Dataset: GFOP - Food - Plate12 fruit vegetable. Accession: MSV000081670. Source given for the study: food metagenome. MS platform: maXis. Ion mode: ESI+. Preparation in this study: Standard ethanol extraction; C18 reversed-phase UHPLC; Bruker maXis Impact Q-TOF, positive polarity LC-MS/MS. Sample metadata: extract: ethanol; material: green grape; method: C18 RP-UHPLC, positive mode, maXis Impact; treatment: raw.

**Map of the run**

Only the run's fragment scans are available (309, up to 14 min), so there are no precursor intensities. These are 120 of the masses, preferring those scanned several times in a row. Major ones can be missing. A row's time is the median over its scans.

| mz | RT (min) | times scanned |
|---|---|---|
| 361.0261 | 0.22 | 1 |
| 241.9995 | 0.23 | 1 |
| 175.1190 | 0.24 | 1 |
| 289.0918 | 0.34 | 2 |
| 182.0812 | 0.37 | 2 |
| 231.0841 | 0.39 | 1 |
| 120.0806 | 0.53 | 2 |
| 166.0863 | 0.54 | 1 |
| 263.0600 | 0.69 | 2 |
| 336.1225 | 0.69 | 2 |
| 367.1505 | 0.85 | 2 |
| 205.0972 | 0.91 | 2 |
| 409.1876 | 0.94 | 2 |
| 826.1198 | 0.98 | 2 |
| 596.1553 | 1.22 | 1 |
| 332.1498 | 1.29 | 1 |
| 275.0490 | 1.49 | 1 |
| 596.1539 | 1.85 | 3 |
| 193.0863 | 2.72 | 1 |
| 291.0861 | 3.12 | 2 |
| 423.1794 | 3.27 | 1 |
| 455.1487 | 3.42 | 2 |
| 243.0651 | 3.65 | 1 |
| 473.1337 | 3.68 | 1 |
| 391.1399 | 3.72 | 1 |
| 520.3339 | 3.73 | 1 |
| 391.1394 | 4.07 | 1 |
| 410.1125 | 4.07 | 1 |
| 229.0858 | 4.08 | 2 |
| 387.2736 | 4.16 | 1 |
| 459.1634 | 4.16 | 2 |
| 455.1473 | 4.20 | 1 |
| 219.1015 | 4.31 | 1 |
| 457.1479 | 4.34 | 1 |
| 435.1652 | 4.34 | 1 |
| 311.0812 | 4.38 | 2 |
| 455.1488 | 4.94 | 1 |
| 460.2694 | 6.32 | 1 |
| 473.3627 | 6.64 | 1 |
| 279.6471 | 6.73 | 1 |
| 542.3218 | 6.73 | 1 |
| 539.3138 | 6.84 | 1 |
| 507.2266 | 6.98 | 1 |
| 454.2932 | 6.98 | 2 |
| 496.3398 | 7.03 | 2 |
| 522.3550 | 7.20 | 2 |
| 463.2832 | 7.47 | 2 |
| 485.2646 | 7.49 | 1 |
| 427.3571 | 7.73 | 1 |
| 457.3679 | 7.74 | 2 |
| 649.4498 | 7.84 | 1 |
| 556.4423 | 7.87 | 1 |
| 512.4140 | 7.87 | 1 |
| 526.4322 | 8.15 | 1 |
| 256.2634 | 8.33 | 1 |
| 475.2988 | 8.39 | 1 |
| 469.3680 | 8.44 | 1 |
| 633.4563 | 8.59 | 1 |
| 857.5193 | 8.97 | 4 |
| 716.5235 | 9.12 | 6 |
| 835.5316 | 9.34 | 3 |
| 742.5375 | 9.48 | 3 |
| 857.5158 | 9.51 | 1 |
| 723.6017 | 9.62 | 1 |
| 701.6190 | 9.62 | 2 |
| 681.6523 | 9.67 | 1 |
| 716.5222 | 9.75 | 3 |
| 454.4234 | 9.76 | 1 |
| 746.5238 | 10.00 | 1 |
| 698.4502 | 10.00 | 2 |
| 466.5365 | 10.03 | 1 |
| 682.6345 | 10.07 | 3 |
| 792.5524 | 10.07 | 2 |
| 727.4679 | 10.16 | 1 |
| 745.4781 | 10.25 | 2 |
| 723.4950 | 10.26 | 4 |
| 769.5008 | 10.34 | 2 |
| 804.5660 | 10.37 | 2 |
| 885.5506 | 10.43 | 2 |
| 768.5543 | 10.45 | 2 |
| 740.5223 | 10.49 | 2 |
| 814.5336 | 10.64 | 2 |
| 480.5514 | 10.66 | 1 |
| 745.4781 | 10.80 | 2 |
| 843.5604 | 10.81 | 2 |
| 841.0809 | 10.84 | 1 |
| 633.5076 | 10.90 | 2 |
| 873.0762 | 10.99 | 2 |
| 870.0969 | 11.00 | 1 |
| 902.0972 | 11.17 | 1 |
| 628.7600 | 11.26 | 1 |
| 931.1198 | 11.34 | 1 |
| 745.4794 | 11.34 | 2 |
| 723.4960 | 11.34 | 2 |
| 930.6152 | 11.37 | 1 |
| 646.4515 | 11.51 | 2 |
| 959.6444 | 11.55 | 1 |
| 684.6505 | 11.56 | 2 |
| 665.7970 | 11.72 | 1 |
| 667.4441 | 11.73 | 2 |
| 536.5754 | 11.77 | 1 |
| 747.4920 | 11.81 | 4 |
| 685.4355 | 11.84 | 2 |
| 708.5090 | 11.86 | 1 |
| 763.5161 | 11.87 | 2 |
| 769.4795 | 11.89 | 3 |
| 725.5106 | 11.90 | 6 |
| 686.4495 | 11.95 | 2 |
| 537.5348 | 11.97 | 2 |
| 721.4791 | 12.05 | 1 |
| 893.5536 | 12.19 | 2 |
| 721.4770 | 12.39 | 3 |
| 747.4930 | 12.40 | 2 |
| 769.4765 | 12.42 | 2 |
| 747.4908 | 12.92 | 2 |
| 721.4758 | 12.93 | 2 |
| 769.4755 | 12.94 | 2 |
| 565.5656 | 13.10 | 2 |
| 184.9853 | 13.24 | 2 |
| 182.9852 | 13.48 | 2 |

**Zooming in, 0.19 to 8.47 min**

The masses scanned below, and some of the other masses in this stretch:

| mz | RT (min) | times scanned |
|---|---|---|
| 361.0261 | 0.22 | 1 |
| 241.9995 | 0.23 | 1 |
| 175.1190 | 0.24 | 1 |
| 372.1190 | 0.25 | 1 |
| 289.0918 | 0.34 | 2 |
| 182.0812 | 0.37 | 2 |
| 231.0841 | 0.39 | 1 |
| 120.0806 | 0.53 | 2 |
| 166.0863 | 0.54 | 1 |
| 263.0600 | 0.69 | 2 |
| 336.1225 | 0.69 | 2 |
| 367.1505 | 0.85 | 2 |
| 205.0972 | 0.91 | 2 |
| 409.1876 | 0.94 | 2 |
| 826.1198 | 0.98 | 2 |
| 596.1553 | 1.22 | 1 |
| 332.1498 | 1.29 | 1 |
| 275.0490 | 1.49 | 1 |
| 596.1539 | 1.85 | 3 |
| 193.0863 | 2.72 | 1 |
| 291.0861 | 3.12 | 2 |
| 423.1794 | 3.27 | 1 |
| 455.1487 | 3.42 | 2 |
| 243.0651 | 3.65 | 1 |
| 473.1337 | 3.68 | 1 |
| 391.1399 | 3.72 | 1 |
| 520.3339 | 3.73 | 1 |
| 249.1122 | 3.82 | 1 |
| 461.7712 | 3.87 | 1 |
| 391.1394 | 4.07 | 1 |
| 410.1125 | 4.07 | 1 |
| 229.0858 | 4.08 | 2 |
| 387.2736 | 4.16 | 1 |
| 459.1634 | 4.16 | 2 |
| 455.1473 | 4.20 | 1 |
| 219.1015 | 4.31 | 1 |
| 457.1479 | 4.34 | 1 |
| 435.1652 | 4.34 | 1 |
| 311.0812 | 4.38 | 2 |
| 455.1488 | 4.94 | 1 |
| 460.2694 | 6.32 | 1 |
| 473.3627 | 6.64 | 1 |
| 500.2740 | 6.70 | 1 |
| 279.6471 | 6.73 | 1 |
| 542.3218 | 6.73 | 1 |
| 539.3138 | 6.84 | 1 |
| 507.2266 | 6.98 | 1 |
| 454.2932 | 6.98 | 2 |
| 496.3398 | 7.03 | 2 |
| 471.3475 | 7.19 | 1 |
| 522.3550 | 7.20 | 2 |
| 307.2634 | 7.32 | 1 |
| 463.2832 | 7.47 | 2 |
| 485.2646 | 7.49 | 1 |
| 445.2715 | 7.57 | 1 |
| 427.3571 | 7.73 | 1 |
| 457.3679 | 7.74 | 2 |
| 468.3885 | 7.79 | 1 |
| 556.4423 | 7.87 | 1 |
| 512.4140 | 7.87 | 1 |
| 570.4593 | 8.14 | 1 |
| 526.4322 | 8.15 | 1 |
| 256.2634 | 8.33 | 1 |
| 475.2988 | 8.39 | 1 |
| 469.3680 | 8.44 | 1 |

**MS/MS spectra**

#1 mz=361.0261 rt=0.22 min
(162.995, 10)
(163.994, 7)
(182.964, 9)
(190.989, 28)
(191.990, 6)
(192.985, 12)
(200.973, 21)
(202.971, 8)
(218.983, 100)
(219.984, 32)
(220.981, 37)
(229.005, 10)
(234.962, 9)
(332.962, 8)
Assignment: Likely inorganic or metal-containing ion.

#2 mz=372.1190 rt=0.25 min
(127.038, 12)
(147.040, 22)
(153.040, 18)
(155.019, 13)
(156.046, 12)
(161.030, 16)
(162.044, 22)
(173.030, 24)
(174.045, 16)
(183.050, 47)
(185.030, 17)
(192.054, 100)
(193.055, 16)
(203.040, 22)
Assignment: Mass differences fit C6H12O6 to 192.054. No formula scored well. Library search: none.

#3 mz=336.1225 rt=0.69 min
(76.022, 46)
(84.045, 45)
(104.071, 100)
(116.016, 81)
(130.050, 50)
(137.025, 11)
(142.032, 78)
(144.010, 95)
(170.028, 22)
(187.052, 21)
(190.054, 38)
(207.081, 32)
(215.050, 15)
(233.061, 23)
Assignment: Likely Glutathione ethyl ester, CCOC(=O)CNC(=O)C(CS)NC(=O)CCC(N)C(=O)O or a close isomer (C12H21N3O6S, [M+H]+). Likely class: Carboxylic acids and derivatives.
Peaks: 233.061 C11H11N3OS+•; 215.050 C11H9N3S+•; 190.054 C7H12NO3S+; 187.052 C7H11N2O2S+; 142.032 C6H8NOS+; 130.050 C5H8NO3+; 116.016 C4H6NOS+; 104.071 C4H10NO2+; 84.045 C4H6NO+; 76.022 C2H6NS+

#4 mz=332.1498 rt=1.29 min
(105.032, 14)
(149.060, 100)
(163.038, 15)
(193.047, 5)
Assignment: Tentative composition C18H22NO5+.
Peaks: 163.038 C9H7O3+; 149.060 C9H9O2+; 105.032 C7H5O+

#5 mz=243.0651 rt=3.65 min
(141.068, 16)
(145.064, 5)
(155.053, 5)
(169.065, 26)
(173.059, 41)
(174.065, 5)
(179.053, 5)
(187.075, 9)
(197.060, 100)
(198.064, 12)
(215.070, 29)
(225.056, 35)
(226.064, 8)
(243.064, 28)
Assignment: C14H11O4+; most likely C14H10O4 as [M+H]+. No structure assigned.
Peaks: 243.064 precursor; 215.070 C13H11O3+ (CO lost); 197.060 C13H9O2+ (CH2O2 lost); 187.075 C12H11O2+ (C2O2 lost); 173.059 C11H9O2+ (C3H2O2 lost); 169.065 C12H9O+ (C2H2O3 lost); 145.064 C10H9O+ (C4H2O3 lost)
Ranked candidates for C14H10O4 [M+H]+: piceatannolquinone, O=C1C=CC(C=Cc2cc(O)cc(O)c2)=CC1=O (0.13); Moracin M, Oc1cc(O)cc(-c2cc3ccc(O)cc3o2)c1 (0.05); 4,5-dihydroxy-1,2-dihydroanthracene-9,10-dione, O=C1C2=C(C(=O)c3c(O)cccc31)C(O)=CCC2 (0.03); something else (0.79)

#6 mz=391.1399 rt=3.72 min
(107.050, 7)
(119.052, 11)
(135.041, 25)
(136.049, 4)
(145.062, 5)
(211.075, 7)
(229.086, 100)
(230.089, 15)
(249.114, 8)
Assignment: C20H22O8, seen as [M+H]+. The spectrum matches Piceid, OCC1OC(Oc2cc(O)cc(C=Cc3ccc(O)cc3)c2)C(O)C(O)C1O (MSI level 2). Regioisomers cannot be ruled out by MS2. (Stilbenes).
Peaks: 229.086 C14H13O3+; 211.075 C14H11O2+; 107.050 C7H7O+

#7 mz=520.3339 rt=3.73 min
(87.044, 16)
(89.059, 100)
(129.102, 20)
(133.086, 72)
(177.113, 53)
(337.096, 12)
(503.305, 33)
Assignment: C22H46O12, seen as [M+NH4]+; assigned to undecaethylene glycol, OCCOCCOCCOCCOCCOCCOCCOCCOCCOCCOCCO. Likely class: Organooxygen compounds.
Peaks: 503.305 C22H47O12+ (NH3 lost); 177.113 C8H17O4+; 133.086 C6H13O3+; 89.059 C4H9O2+; 87.044 C4H7O2+
Ranked candidates for C22H46O12 [M+NH4]+: undecaethylene glycol, OCCOCCOCCOCCOCCOCCOCCOCCOCCOCCOCCO (0.94); something else (0.06)

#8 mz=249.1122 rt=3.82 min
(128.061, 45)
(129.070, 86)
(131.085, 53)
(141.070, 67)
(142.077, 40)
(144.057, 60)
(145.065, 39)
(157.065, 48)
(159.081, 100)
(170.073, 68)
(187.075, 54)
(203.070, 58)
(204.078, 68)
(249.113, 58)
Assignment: Ion formula C14H17O4+; adduct and structure open.
Peaks: 249.113 precursor; 204.078 C12H12O3+•; 203.070 C12H11O3+ (C2H6O lost); 187.075 C12H11O2+ (C2H6O2 lost); 170.073 C12H10O+•; 159.081 C11H11O+ (C3H6O3 lost); 157.065 C11H9O+ (C3H8O3 lost); 145.065 C10H9O+; 144.057 C10H8O+•; 142.077 C11H10+•; 141.070 C11H9+; 131.085 C10H11+; 129.070 C10H9+; 128.061 C10H8+•

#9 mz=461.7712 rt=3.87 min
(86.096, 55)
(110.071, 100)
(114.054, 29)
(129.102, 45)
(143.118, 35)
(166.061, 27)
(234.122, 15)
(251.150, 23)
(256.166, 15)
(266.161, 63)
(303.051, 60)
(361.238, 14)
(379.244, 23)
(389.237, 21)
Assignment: By mass alone: 143.118 C7H15N2O+, 129.102 C6H13N2O+, 110.071 C5H8N3+, 86.096 C5H12N+. Commonly read as 110.071 (histidine immonium), 86.096 (leucine or isoleucine immonium), though other structures fit. No formula scored well. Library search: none.

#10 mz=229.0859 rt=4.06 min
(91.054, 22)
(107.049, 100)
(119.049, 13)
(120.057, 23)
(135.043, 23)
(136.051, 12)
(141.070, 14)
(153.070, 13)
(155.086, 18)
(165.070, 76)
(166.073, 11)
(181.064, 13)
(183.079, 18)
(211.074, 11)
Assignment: Ion formula C14H13O3+; adduct and structure open. Likely class: Stilbenes.
Peaks: 181.064 C13H9O+ (CH4O2 lost); 165.070 C13H9+ (CH2O2 + H2O lost); 155.086 C12H11+ (C2H2O3 lost); 153.070 C12H9+ (C2H4O3 lost); 141.070 C11H9+ (C3H4O3 lost); 120.057 C8H8O+•; 119.049 C8H7O+; 107.049 C7H7O+; 91.054 C7H7+

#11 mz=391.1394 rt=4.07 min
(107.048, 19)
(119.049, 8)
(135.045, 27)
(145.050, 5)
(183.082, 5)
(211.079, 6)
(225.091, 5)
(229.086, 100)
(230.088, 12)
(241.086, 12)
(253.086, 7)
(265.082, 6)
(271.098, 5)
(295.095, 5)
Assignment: [M+H]+ of C20H22O8: Piceid, OCC1OC(Oc2cc(O)cc(C=Cc3ccc(O)cc3)c2)C(O)C(O)C1O, or an isomer much like it. Likely class: Stilbenes.
Peaks: 295.095 C18H15O4+; 253.086 C16H13O3+; 241.086 C15H13O3+; 229.086 C14H13O3+; 225.091 C15H13O2+; 145.050 C6H9O4+; 135.045 C8H7O2+; 119.049 C8H7O+; 107.048 C7H7O+
Ranked candidates for C20H22O8 [M+H]+: Piceid, OCC1OC(Oc2cc(O)cc(C=Cc3ccc(O)cc3)c2)C(O)C(O)C1O (0.32); E-Resveratroloside, OCC1OC(Oc2ccc(C=Cc3cc(O)cc(O)c3)cc2)C(O)C(O)C1O (0.03); something else (0.65)

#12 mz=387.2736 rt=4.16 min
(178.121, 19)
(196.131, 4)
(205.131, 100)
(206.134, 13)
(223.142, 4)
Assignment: Ion formula C20H36N4NaO2+; adduct and structure open.
Peaks: 205.131 C10H18N2NaO+; 196.131 C9H19NNaO2+; 178.121 C9H14N4+•

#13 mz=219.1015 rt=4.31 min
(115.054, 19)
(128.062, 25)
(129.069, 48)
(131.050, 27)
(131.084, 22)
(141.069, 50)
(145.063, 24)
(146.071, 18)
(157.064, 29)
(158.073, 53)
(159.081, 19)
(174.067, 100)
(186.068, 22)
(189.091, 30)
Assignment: Ion formula C13H15O3+; adduct and structure open.
Peaks: 189.091 C12H13O2+ (CH2O lost); 186.068 C12H10O2+•; 174.067 C11H10O2+•; 158.073 C11H10O+•; 157.064 C11H9O+ (C2H6O2 lost); 141.069 C11H9+ (C2H6O3 lost); 131.050 C9H7O+ (C4H8O2 lost); 129.069 C10H9+ (C3H6O3 lost); 128.062 C10H8+•; 115.054 C9H7+

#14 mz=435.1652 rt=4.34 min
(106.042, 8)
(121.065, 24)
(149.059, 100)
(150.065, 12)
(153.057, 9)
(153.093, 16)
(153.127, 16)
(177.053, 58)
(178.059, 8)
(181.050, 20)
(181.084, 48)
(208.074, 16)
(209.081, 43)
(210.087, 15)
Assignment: By mass alone: 153.127 C10H17O+, 121.065 C8H9O+. No formula scored well. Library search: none.

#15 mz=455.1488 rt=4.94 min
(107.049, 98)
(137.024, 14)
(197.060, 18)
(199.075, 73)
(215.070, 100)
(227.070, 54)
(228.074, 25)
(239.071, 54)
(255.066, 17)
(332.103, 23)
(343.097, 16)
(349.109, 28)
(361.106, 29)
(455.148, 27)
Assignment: epsilon-viniferin, C28H22O6, [M+H]+, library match (level 2). SMILES Oc1ccc(C=Cc2cc(O)cc3c2C(c2cc(O)cc(O)c2)C(c2ccc(O)cc2)O3)cc1. Compound class: Phenylpropanoids and polyketides / 2-arylbenzofuran flavonoids.
Peaks: 455.148 precursor; 361.106 C22H17O5+ (C6H6O lost); 343.097 C22H15O4+; 332.103 C21H16O4+•; 255.066 C15H11O4+; 227.070 C14H11O3+; 215.070 C13H11O3+; 199.075 C13H11O2+; 197.060 C13H9O2+; 137.024 C7H5O3+; 107.049 C7H7O+

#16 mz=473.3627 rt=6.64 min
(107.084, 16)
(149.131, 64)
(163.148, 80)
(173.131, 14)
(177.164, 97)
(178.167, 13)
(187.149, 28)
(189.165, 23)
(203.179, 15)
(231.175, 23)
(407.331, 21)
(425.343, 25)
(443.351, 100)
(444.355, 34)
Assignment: Ion formula C30H49O4+; adduct and structure open. Likely class: Prenol lipids.
Peaks: 443.351 C29H47O3+ (CH2O lost); 407.331 C29H43O+; 203.179 C15H23+; 187.149 C14H19+; 177.164 C13H21+; 173.131 C13H17+; 163.148 C12H19+; 107.084 C8H11+

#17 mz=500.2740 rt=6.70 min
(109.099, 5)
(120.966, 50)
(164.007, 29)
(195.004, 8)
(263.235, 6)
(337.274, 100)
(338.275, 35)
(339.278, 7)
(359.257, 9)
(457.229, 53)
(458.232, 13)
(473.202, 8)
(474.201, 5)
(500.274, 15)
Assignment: Tentative composition C23H44NNaO7P+. This scan alone may not settle the call.

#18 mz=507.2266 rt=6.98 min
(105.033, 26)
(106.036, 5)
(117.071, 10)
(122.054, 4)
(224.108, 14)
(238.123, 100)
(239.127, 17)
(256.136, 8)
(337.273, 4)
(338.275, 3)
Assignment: Neutral formula C32H30N2O4 ([M+H]+); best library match Asperphenamate, SMILES O=C(NC(COC(=O)C(Cc1ccccc1)NC(=O)c1ccccc1)Cc1ccccc1)c1ccccc1. Class: Carboxylic acids and derivatives.
Peaks: 238.123 C16H16NO+; 117.071 C9H9+; 105.033 C7H5O+ benzoyl

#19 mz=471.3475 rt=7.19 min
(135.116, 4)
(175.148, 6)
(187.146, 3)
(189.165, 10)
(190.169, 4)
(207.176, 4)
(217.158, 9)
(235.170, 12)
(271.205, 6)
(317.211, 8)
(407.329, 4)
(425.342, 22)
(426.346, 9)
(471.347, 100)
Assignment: Tentative composition C30H47O4+. This spectrum alone may not be enough to confirm it.
Peaks: 471.347 precursor; 425.342 C29H45O2+ (CH2O2 lost); 407.329 C29H43O+ (CH2O2 + H2O lost); 317.211 C20H29O3+; 271.205 C19H27O+; 235.170 C15H23O2+; 217.158 C15H21O+; 175.148 C13H19+; 135.116 C10H15+

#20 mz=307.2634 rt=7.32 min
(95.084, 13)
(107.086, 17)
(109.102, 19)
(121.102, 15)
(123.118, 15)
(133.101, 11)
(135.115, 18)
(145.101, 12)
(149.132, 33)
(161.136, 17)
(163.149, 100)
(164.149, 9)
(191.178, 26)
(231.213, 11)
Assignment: Tentative composition C20H35O2+. This ion alone may not settle the call.

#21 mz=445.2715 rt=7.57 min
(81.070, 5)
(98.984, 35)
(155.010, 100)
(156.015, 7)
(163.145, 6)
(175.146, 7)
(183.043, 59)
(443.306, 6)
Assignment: Ion formula C23H42O6P+; adduct and structure open. This ion alone may not settle the call.
Peaks: 155.010 C3H8O5P+; 98.984 H4O4P+; 81.070 C6H9+

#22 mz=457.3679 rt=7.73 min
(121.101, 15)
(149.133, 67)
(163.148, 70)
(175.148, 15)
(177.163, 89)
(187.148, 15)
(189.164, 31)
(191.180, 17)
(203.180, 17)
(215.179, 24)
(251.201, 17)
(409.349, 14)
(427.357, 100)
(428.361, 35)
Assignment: C30H49O3+; most likely C30H48O3 as [M+H]+. No structure assigned.
Peaks: 427.357 C29H47O2+ (CH2O lost); 251.201 C16H27O2+; 215.179 C16H23+; 203.180 C15H23+; 191.180 C14H23+; 189.164 C14H21+; 187.148 C14H19+; 177.163 C13H21+; 175.148 C13H19+; 163.148 C12H19+; 149.133 C11H17+; 121.101 C9H13+

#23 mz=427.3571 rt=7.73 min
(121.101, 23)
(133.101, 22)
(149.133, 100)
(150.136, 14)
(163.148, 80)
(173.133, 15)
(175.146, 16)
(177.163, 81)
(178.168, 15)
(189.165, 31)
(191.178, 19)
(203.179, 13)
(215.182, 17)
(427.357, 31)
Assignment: Ion formula C29H47O2+; adduct and structure open.
Peaks: 427.357 precursor; 203.179 C15H23+; 177.163 C13H21+; 173.133 C13H17+; 163.148 C12H19+; 133.101 C10H13+; 121.101 C9H13+

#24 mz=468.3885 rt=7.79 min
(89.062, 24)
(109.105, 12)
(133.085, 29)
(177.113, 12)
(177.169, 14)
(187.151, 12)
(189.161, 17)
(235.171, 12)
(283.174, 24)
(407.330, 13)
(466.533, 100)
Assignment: Tentative composition C24H54NO7+.

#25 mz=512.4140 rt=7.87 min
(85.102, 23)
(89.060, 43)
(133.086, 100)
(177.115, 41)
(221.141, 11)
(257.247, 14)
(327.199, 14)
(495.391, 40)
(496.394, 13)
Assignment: Ion formula C26H58NO8+; adduct and structure open. Likely class: Organooxygen compounds.
Peaks: 257.247 C16H33O2+; 221.141 C13H19NO2+•; 177.115 C11H15NO+•; 133.086 C6H13O3+; 89.060 C4H9O2+; 85.102 C6H13+

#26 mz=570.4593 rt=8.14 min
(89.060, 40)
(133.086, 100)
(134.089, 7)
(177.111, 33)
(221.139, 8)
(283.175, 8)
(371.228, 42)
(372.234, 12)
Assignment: C29H64NO9+; most likely C29H60O9 as [M+NH4]+. No structure assigned. Likely class: Organooxygen compounds.
Peaks: 371.228 C16H35O9+; 283.175 C12H27O7+; 133.086 C6H13O3+; 89.060 C4H9O2+
Ranked candidates for C29H60O9 [M+NH4]+: CCCCCCCCCCCC(C)OCCOCCOCCOCCOCCOCCOCCOCCO (0.26); CCCCCCCCCCCCCOCCOCCOCCOCCOCCOCCOCCOCCO (0.14); CCCCCCCCCCC(CC)OCCOCCOCCOCCOCCOCCOCCOCCO (in silico) (0.04); CCCCCCC(CCCCCC)OCCOCCOCCOCCOCCOCCOCCOCCO (in silico) (0.03); something else (0.53)

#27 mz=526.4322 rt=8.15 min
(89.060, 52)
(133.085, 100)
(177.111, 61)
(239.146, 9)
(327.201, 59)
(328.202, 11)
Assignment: C27H60NO8+; most likely C27H56O8 as [M+NH4]+. No structure assigned. Likely class: Organooxygen compounds.
Peaks: 327.201 C14H31O8+
Ranked candidates for C27H56O8 [M+NH4]+: CCCCCCCCCCCCCOCCOCCOCCOCCOCCOCCOCCO (0.19); CCCCCCCCCCCC(C)OCCOCCOCCOCCOCCOCCOCCO (in silico) (0.10); something else (0.71)

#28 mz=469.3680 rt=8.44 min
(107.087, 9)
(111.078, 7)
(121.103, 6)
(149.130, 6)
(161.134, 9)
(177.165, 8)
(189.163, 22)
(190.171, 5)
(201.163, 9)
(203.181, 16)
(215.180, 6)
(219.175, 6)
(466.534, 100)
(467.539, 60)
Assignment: Tentative composition C31H49O3+. Much of the strong signal is not assigned to this ion.

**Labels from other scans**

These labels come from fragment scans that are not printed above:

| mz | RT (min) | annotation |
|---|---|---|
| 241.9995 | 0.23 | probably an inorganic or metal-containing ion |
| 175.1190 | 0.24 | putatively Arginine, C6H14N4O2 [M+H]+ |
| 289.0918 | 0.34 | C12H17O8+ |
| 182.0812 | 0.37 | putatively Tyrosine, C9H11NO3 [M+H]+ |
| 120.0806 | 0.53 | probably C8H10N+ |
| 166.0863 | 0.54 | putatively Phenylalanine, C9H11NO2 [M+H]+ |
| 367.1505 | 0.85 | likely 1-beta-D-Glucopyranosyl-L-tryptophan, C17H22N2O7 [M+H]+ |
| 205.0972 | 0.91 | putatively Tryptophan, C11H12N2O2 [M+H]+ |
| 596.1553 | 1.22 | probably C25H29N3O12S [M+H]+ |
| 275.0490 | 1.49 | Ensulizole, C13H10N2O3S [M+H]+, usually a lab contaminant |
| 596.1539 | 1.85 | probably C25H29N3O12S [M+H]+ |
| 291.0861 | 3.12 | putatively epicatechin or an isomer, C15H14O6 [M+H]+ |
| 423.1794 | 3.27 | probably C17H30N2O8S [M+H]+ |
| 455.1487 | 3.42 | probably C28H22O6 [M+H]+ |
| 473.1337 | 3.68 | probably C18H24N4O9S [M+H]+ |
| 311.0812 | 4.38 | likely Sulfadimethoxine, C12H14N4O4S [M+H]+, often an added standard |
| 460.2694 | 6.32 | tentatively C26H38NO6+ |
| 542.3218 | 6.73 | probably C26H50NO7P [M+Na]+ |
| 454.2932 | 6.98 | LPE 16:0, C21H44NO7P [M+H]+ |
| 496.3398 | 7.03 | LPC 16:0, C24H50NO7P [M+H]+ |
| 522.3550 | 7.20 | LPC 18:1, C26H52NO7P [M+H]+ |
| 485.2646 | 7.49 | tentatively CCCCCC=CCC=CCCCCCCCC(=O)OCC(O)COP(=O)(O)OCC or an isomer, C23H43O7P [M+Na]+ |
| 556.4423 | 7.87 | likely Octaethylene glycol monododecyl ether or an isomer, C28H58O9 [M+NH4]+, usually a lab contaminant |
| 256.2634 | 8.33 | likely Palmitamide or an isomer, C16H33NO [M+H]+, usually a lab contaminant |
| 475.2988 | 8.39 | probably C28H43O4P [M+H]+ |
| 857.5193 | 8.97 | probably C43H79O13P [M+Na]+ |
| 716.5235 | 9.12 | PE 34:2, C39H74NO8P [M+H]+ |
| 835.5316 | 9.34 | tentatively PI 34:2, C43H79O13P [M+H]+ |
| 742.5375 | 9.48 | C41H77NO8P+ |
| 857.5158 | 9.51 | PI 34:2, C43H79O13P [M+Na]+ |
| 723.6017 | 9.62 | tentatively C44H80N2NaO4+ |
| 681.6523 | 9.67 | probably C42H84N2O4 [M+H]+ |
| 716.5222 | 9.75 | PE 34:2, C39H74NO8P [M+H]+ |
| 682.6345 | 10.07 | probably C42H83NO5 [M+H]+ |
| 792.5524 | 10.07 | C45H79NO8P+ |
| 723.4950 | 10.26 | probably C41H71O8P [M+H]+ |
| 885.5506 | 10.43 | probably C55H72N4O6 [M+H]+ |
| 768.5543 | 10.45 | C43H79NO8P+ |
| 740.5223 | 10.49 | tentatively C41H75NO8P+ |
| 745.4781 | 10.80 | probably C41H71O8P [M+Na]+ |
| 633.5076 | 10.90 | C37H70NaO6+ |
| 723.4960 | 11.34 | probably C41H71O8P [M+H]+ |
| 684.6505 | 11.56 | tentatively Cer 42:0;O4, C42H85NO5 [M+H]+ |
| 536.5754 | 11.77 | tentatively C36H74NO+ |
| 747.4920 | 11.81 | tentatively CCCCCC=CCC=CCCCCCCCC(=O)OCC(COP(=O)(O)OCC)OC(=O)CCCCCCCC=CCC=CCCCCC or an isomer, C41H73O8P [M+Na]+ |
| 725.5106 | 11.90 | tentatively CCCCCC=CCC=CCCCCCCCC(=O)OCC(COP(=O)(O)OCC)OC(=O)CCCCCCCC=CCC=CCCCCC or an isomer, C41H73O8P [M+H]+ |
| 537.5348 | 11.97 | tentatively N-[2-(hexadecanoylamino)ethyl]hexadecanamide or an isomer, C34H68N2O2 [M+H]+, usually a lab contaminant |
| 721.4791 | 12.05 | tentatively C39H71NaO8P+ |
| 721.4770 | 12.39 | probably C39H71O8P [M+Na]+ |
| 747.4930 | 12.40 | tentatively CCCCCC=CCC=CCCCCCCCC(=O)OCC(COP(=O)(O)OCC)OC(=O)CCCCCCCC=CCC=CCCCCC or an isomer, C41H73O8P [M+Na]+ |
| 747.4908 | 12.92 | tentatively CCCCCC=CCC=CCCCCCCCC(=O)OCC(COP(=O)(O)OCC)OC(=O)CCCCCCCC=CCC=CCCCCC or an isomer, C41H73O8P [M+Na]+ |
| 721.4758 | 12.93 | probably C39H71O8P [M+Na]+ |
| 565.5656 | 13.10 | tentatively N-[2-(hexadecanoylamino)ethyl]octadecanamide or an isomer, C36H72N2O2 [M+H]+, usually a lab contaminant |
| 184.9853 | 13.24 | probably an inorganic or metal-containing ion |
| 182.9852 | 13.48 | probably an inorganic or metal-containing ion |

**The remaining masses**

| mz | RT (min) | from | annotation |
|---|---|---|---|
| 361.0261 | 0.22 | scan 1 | probably an inorganic or metal-containing ion |
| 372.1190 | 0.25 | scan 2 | unknown |
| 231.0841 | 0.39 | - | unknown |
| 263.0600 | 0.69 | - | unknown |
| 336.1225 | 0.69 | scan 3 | likely Glutathione ethyl ester or an isomer, C12H21N3O6S [M+H]+ |
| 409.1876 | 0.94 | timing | probably [2M+H]+ of the molecule that gives 205.0972 (putatively Tryptophan) |
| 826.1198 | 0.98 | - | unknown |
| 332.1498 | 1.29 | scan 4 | tentatively C18H22NO5+ |
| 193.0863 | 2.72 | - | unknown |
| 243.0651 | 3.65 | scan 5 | probably C14H10O4 [M+H]+ |
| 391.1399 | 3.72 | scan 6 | putatively Piceid or an isomer, C20H22O8 [M+H]+ |
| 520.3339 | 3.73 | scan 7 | undecaethylene glycol, C22H46O12 [M+NH4]+, usually a lab contaminant |
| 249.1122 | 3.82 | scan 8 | C14H17O4+ |
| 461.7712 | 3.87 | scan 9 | unknown |
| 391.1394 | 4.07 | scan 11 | Piceid or an isomer, C20H22O8 [M+H]+ |
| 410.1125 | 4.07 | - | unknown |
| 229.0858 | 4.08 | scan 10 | C14H13O3+ |
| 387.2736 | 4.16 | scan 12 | C20H36N4NaO2+ |
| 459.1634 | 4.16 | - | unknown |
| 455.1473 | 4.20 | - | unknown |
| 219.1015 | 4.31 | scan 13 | C13H15O3+ |
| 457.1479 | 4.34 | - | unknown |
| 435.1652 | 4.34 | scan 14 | unknown |
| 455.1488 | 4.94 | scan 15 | putatively epsilon-viniferin, C28H22O6 [M+H]+ |
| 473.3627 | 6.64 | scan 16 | C30H49O4+ |
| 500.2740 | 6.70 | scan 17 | tentatively C23H44NNaO7P+ |
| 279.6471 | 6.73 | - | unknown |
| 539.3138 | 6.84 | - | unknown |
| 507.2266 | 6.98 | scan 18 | putatively Asperphenamate, C32H30N2O4 [M+H]+ |
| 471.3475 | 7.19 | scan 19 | tentatively C30H47O4+ |
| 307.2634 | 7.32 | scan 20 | tentatively C20H35O2+ |
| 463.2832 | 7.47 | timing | probably [M+H]+ of the molecule that gives 485.2646 (tentatively CCCCCC=CCC=CCCCCCCCC(=O)OCC(O)COP(=O)(O)OCC or an isomer) |
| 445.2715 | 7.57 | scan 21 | probably C23H42O6P+ |
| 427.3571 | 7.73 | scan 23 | C29H47O2+ |
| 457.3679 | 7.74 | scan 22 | probably C30H48O3 [M+H]+ |
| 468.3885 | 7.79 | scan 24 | tentatively C24H54NO7+ |
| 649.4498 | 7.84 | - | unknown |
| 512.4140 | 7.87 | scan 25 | C26H58NO8+ |
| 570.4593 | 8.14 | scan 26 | probably C29H60O9 [M+NH4]+ |
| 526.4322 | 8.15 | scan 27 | probably C27H56O8 [M+NH4]+ |
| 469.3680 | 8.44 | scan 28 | tentatively C31H49O3+ (the spectrum may be mixed) |
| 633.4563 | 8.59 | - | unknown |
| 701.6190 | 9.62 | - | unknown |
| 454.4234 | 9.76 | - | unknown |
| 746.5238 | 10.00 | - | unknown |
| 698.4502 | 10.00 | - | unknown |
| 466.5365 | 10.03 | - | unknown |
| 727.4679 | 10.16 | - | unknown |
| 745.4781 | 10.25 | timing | probably [M+Na]+ of the molecule that gives 723.4950 (C41H71O8P) |
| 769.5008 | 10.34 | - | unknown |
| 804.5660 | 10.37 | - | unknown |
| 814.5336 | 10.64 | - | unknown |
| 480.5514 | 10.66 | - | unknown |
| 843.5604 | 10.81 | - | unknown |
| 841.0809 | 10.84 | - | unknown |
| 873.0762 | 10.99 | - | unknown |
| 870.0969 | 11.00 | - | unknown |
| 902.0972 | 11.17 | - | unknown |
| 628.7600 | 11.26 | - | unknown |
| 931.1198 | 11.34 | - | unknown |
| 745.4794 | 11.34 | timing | probably [M+Na]+ of the molecule that gives 723.4960 (C41H71O8P) |
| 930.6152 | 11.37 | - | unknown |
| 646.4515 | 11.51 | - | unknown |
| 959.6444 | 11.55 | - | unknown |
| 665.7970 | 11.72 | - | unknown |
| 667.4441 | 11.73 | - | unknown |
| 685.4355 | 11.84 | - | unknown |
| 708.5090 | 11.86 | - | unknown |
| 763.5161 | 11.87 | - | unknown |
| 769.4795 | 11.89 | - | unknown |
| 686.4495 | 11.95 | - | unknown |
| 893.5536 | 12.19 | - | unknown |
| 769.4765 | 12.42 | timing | probably [M+2Na-H]+ of the molecule that gives 747.4930 (C41H73O8P) |
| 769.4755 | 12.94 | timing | probably [M+2Na-H]+ of the molecule that gives 747.4908 (C41H73O8P) |

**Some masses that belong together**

- At 0.91 min, 2 masses probably come from one molecule, putatively Tryptophan (C11H12N2O2): 205.0972 [M+H]+ and 409.1876 [2M+H]+.
- At 7.49 min, 2 masses probably come from one molecule, tentatively CCCCCC=CCC=CCCCCCCCC(=O)OCC(O)COP(=O)(O)OCC or an isomer (C23H43O7P): 485.2646 [M+Na]+ and 463.2832 [M+H]+.
- At 10.26 min, 2 masses probably come from one molecule, C41H71O8P: 723.4950 [M+H]+ and 745.4781 [M+Na]+.
- At 11.34 min, 2 masses probably come from one molecule, C41H71O8P: 723.4960 [M+H]+ and 745.4794 [M+Na]+.
- At 12.40 min, 2 masses probably come from one molecule, tentatively CCCCCC=CCC=CCCCCCCCC(=O)OCC(COP(=O)(O)OCC)OC(=O)CCCCCCCC=CCC=CCCCCC or an isomer (C41H73O8P): 747.4930 [M+Na]+ and 769.4765 [M+2Na-H]+.
- At 12.92 min, 2 masses probably come from one molecule, tentatively CCCCCC=CCC=CCCCCCCCC(=O)OCC(COP(=O)(O)OCC)OC(=O)CCCCCCCC=CCC=CCCCCC or an isomer (C41H73O8P): 747.4908 [M+Na]+ and 769.4755 [M+2Na-H]+.